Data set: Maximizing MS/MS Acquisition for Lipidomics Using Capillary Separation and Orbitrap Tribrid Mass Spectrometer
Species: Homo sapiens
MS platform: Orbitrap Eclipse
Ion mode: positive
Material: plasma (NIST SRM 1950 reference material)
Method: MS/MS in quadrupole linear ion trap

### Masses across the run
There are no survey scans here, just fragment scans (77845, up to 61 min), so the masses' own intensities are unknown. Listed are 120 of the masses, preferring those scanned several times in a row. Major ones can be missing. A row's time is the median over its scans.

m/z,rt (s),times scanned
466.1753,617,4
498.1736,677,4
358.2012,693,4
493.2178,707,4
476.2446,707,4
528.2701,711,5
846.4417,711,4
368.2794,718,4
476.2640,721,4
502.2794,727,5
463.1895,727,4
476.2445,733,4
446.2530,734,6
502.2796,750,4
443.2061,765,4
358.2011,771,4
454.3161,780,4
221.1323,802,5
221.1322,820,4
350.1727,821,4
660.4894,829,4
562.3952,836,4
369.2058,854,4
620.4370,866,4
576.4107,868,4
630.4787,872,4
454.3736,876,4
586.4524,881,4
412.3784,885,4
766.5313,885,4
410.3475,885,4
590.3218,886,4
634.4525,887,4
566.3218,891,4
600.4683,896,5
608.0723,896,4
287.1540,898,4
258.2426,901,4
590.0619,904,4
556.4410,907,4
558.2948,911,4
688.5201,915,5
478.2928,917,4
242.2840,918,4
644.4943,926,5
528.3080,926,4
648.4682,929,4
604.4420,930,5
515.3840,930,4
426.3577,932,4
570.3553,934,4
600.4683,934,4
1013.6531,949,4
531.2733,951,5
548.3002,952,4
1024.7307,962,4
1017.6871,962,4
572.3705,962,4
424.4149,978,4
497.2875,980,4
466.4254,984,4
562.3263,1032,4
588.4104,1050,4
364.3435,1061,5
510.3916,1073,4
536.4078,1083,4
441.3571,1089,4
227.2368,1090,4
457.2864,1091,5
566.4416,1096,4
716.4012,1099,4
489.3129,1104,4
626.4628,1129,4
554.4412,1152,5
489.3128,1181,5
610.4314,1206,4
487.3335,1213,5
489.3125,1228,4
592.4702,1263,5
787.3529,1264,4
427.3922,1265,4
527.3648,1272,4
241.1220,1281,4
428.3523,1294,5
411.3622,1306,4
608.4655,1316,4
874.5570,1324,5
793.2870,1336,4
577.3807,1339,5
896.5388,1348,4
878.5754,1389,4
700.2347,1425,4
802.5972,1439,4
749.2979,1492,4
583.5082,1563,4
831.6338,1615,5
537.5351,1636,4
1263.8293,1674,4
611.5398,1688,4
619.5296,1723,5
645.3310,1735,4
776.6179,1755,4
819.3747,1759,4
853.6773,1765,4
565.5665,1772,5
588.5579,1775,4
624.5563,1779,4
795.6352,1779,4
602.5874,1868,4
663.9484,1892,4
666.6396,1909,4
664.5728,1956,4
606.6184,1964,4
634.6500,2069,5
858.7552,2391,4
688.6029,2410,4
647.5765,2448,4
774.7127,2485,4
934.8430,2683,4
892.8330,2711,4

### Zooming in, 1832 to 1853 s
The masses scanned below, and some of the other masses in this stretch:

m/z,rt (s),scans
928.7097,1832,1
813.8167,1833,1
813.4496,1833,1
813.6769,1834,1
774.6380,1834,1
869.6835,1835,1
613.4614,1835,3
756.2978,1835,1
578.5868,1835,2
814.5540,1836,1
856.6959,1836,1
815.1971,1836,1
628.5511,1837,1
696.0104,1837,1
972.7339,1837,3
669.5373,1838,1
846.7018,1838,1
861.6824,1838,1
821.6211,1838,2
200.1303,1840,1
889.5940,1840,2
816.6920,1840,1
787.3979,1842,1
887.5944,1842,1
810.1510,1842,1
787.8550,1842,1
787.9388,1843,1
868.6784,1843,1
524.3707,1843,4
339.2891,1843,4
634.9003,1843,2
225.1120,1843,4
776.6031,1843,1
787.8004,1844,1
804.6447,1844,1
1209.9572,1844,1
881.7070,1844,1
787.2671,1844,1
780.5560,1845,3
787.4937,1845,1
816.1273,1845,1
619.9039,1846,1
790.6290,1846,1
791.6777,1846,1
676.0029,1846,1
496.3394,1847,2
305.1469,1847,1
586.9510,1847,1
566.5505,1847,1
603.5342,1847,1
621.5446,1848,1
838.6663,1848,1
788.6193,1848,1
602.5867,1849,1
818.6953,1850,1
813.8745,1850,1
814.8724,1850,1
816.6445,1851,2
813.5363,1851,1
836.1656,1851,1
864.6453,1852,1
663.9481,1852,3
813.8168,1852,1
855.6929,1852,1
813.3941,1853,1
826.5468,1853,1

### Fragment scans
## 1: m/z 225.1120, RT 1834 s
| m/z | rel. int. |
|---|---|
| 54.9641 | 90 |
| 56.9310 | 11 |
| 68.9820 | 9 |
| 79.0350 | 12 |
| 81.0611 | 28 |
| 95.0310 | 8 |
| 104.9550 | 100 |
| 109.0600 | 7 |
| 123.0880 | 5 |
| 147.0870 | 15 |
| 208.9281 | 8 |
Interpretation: The ion is C12H17O4+. This scan alone may not settle the call.

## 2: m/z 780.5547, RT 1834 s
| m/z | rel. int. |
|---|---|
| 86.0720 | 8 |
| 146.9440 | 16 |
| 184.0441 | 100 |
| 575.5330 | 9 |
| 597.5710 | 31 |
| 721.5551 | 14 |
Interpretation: Ion formula probably C44H79NO8P+.

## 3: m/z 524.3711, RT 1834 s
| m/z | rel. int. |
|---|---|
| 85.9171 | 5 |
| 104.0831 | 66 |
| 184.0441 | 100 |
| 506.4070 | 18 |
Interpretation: The ion is C26H55NO7P+.

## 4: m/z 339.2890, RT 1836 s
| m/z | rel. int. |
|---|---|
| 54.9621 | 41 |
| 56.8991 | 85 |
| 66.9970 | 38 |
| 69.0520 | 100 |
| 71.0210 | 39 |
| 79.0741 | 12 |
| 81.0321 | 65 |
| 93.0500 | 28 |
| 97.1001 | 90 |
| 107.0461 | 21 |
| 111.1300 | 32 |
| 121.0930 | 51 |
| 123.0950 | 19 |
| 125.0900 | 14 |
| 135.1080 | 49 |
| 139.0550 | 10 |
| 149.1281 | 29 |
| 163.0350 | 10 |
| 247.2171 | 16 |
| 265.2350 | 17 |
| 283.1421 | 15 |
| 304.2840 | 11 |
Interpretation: The ion is C21H39O3+. This scan alone may not settle the call. Some main peaks are unassigned, so the spectrum may be mixed.

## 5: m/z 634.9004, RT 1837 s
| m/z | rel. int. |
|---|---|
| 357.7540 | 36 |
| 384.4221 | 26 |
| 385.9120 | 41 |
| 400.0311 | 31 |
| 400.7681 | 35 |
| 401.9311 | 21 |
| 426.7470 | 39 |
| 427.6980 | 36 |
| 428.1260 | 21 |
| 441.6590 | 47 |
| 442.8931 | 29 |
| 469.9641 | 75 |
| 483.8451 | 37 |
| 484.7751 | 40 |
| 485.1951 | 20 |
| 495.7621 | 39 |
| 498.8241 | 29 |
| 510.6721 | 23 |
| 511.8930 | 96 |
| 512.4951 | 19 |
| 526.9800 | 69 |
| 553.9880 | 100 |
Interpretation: Reads as inorganic or metal-containing ion.

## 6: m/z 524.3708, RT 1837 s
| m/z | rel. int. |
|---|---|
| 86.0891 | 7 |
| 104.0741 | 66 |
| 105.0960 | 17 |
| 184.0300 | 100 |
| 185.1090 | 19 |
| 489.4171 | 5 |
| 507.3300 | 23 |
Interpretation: Ion formula probably C26H55NO7P+.

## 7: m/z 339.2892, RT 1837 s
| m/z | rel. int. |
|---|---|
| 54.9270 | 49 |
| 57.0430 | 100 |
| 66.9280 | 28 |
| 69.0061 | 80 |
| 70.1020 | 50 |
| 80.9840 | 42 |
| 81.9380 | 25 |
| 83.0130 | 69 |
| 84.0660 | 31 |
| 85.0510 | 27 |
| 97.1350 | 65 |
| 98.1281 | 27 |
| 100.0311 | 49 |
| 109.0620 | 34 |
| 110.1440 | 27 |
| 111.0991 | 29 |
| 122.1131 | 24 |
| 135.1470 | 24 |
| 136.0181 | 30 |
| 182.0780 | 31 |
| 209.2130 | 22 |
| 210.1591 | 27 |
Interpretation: The ion is C21H39O3+. This scan alone may not settle the call. Some main peaks are unassigned, so the spectrum may be mixed.

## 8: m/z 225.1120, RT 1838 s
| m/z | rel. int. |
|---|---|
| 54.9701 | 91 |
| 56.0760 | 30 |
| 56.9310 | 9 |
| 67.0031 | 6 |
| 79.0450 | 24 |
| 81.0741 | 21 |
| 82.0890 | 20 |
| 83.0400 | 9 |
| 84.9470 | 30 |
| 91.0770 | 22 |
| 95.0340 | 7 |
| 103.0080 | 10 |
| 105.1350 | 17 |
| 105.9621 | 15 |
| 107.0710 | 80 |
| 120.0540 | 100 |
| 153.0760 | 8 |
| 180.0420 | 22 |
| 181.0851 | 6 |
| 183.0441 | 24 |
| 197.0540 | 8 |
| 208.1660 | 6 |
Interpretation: The ion is C12H17O4+. This scan alone may not settle the call. Some main peaks are unassigned, so the spectrum may be mixed.

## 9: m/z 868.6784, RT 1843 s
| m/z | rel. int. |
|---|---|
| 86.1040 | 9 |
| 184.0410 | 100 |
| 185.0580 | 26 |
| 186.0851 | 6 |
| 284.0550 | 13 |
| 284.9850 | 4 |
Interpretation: Ion formula probably C50H95NO8P+. This scan alone may not settle the call.

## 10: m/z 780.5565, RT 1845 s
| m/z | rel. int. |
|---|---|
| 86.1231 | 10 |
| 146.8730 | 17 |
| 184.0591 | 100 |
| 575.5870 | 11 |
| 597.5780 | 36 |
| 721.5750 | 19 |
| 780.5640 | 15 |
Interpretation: Ion C44H79NO8P+, likely [M+H]+ of C44H78NO8P; structure open. This scan alone may not settle the call.
Peak formulas, by exact mass: m/z 184.0591 C8H10NO4+

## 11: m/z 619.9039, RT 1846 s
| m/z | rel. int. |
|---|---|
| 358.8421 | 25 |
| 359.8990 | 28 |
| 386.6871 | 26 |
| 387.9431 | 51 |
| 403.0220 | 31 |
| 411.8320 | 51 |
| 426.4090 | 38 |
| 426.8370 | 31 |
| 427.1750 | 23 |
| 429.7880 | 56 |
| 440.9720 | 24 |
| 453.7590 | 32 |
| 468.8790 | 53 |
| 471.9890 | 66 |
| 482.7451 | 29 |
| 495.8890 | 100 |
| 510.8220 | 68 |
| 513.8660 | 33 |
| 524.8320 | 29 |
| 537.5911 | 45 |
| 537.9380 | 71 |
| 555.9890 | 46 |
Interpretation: Reads as inorganic or metal-containing ion.

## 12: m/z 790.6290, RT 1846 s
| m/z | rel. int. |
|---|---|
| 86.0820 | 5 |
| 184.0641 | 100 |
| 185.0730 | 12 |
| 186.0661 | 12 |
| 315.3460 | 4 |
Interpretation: Ion formula probably C44H89NO8P+. This scan alone may not settle the call.

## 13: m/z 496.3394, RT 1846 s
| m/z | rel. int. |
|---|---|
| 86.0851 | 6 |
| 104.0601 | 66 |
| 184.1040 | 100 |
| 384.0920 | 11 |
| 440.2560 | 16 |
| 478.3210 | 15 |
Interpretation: The ion is C24H51NO7P+. This scan alone may not settle the call. Some main peaks are unassigned, so the spectrum may be mixed.

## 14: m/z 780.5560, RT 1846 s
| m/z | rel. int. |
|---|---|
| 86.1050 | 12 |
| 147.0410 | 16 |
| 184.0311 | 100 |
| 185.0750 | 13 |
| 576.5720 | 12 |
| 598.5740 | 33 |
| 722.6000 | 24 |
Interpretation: Ion formula probably C44H79NO8P+. This scan alone may not settle the call.

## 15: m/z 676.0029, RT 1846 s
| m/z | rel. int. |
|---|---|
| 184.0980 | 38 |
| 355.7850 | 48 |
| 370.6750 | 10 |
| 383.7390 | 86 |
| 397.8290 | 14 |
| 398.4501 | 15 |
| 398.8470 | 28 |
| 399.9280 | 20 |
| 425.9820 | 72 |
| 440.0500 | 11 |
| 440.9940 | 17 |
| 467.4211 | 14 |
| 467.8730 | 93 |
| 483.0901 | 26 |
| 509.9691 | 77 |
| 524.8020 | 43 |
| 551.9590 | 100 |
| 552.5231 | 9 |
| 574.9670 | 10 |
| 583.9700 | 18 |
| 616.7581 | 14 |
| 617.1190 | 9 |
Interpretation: Reads as inorganic or metal-containing ion.

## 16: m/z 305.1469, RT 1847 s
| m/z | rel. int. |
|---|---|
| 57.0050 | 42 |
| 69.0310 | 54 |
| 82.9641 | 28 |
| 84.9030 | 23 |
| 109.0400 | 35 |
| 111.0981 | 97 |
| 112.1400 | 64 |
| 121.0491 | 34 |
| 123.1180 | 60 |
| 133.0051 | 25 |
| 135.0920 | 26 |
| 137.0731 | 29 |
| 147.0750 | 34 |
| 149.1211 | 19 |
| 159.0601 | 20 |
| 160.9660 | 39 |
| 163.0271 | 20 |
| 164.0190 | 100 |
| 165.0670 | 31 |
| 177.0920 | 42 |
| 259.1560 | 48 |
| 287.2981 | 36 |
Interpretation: Ion formula probably C14H22N2NaO4+. Another ion of the same compound would help confirm this.

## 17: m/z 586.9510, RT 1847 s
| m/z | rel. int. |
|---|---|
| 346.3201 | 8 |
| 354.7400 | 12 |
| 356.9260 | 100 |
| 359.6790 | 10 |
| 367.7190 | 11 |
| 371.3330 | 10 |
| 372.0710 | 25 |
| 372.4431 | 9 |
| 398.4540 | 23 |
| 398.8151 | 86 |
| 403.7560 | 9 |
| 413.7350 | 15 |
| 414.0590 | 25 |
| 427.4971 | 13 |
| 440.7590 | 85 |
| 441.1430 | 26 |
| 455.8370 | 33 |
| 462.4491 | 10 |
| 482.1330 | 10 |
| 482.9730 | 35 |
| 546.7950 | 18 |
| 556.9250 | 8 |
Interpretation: Reads as inorganic or metal-containing ion.

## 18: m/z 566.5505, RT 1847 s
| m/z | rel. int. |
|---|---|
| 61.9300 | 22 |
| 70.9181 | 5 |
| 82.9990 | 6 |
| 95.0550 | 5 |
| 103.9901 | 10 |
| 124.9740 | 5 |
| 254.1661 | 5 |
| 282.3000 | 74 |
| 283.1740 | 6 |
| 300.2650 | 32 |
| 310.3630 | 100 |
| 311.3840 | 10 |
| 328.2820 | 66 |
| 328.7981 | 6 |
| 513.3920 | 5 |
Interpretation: Ion formula probably C36H72NO3+. Some main peaks are unassigned, so the spectrum may be mixed.

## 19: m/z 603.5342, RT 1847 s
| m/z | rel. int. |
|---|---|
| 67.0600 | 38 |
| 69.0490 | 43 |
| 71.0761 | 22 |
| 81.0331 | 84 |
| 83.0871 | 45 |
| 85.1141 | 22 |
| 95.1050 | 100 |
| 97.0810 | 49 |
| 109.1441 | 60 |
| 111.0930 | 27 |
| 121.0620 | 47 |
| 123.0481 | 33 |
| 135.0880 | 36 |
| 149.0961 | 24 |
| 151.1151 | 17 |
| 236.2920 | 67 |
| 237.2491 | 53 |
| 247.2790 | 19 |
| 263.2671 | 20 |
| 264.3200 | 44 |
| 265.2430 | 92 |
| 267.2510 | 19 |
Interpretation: The ion is C39H71O4+. This scan alone may not settle the call.

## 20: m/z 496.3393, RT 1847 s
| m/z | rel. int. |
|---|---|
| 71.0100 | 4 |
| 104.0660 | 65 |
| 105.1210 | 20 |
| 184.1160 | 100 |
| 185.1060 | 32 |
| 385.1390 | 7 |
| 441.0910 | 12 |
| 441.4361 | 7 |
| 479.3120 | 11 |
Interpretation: Ion formula probably C24H51NO7P+. This scan alone may not settle the call. Some main peaks are unassigned, so the spectrum may be mixed.

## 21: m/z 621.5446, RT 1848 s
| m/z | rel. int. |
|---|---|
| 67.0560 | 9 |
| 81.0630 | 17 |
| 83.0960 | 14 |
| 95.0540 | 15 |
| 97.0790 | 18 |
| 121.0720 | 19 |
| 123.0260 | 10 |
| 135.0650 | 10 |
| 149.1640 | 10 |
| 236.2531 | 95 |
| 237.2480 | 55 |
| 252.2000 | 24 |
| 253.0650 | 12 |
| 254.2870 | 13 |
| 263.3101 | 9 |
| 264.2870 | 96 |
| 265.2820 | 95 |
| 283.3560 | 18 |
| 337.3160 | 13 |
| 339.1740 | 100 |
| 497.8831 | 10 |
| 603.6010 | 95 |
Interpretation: Ion formula probably C39H73O5+. Another ion of the same compound would help confirm this. Some main peaks are unassigned, so the spectrum may be mixed.

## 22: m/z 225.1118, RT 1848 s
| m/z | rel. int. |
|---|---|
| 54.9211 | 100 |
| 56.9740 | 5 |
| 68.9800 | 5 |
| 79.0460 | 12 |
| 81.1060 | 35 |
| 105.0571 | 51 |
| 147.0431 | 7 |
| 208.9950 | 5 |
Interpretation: The ion is C12H17O4+. This scan alone may not settle the call.

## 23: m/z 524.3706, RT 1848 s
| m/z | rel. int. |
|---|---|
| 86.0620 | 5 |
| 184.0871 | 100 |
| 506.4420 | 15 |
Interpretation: Ion formula probably C26H55NO7P+. This scan alone may not settle the call.
Peak formulas, by exact mass: m/z 184.0871 C13H12O+•

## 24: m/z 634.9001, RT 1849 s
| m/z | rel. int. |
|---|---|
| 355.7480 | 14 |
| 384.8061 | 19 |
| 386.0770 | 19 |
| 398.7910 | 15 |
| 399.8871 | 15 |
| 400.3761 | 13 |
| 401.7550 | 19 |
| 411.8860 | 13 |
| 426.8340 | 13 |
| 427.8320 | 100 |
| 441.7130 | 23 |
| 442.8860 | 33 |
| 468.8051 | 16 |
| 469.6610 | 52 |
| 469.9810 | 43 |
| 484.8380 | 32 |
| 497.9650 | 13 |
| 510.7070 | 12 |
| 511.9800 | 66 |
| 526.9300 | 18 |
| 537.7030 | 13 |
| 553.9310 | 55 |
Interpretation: Reads as inorganic or metal-containing ion.

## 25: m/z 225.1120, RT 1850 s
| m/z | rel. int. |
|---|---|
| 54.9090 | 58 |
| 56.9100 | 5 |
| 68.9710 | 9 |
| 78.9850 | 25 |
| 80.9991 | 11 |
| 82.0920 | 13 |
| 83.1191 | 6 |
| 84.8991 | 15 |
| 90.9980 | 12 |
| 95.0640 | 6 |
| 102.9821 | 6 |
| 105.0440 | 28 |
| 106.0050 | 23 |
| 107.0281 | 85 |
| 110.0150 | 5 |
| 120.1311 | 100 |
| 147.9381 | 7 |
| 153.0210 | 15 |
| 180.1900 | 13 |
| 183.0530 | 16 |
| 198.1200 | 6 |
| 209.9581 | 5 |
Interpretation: The ion is C12H17O4+. This scan alone may not settle the call. Some main peaks are unassigned, so the spectrum may be mixed.

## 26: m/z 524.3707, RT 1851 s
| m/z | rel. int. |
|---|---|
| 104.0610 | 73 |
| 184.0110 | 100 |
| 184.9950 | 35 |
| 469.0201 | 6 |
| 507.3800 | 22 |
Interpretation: The ion is C26H55NO7P+. This scan alone may not settle the call. Some main peaks are unassigned, so the spectrum may be mixed.

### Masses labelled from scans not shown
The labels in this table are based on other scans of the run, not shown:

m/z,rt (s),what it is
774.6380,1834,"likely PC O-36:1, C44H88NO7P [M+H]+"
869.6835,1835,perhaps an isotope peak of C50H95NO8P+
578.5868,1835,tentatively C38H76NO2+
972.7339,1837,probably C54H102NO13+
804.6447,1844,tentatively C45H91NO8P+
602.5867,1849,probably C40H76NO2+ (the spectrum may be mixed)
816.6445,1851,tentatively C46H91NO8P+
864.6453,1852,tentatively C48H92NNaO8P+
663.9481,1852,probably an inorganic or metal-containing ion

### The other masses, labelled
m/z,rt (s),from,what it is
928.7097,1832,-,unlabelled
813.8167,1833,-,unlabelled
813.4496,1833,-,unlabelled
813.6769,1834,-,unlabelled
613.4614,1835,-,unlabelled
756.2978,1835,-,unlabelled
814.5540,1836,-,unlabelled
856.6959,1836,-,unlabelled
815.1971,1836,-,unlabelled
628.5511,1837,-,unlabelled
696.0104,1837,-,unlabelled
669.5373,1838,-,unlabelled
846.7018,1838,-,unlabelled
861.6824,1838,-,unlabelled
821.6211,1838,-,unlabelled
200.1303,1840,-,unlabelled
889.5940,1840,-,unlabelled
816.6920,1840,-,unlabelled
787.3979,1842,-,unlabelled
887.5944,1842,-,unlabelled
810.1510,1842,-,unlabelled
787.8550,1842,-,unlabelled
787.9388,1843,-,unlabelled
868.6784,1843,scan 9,tentatively C50H95NO8P+
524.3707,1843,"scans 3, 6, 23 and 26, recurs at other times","probably C26H55NO7P+ (perhaps background, or a peak's tail)"
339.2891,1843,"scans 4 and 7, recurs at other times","probably C21H39O3+ (the spectrum may be mixed) (perhaps background, or a peak's tail)"
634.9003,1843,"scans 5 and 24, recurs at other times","probably an inorganic or metal-containing ion (perhaps background, or a peak's tail)"
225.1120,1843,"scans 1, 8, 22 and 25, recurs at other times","probably C12H17O4+ (perhaps background, or a peak's tail)"
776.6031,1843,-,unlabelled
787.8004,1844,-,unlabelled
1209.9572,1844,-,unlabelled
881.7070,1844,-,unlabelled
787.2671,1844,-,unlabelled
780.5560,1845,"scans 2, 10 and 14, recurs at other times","probably C44H78NO8P [M+H]+ (perhaps background, or a peak's tail)"
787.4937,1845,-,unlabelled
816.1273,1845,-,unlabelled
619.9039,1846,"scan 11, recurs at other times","probably an inorganic or metal-containing ion (perhaps background, or a peak's tail)"
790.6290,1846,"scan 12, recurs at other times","tentatively C44H89NO8P+ (perhaps background, or a peak's tail)"
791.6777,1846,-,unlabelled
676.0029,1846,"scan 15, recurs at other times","probably an inorganic or metal-containing ion (perhaps background, or a peak's tail)"
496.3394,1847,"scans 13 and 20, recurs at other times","probably C24H51NO7P+ (the spectrum may be mixed) (perhaps background, or a peak's tail)"
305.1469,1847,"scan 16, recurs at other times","tentatively C14H22N2NaO4+ (perhaps background, or a peak's tail)"
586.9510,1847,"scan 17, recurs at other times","probably an inorganic or metal-containing ion (perhaps background, or a peak's tail)"
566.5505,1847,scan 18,tentatively C36H72NO3+ (the spectrum may be mixed)
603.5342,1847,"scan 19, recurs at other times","probably C39H71O4+ (perhaps background, or a peak's tail)"
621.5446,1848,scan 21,tentatively C39H73O5+ (the spectrum may be mixed)
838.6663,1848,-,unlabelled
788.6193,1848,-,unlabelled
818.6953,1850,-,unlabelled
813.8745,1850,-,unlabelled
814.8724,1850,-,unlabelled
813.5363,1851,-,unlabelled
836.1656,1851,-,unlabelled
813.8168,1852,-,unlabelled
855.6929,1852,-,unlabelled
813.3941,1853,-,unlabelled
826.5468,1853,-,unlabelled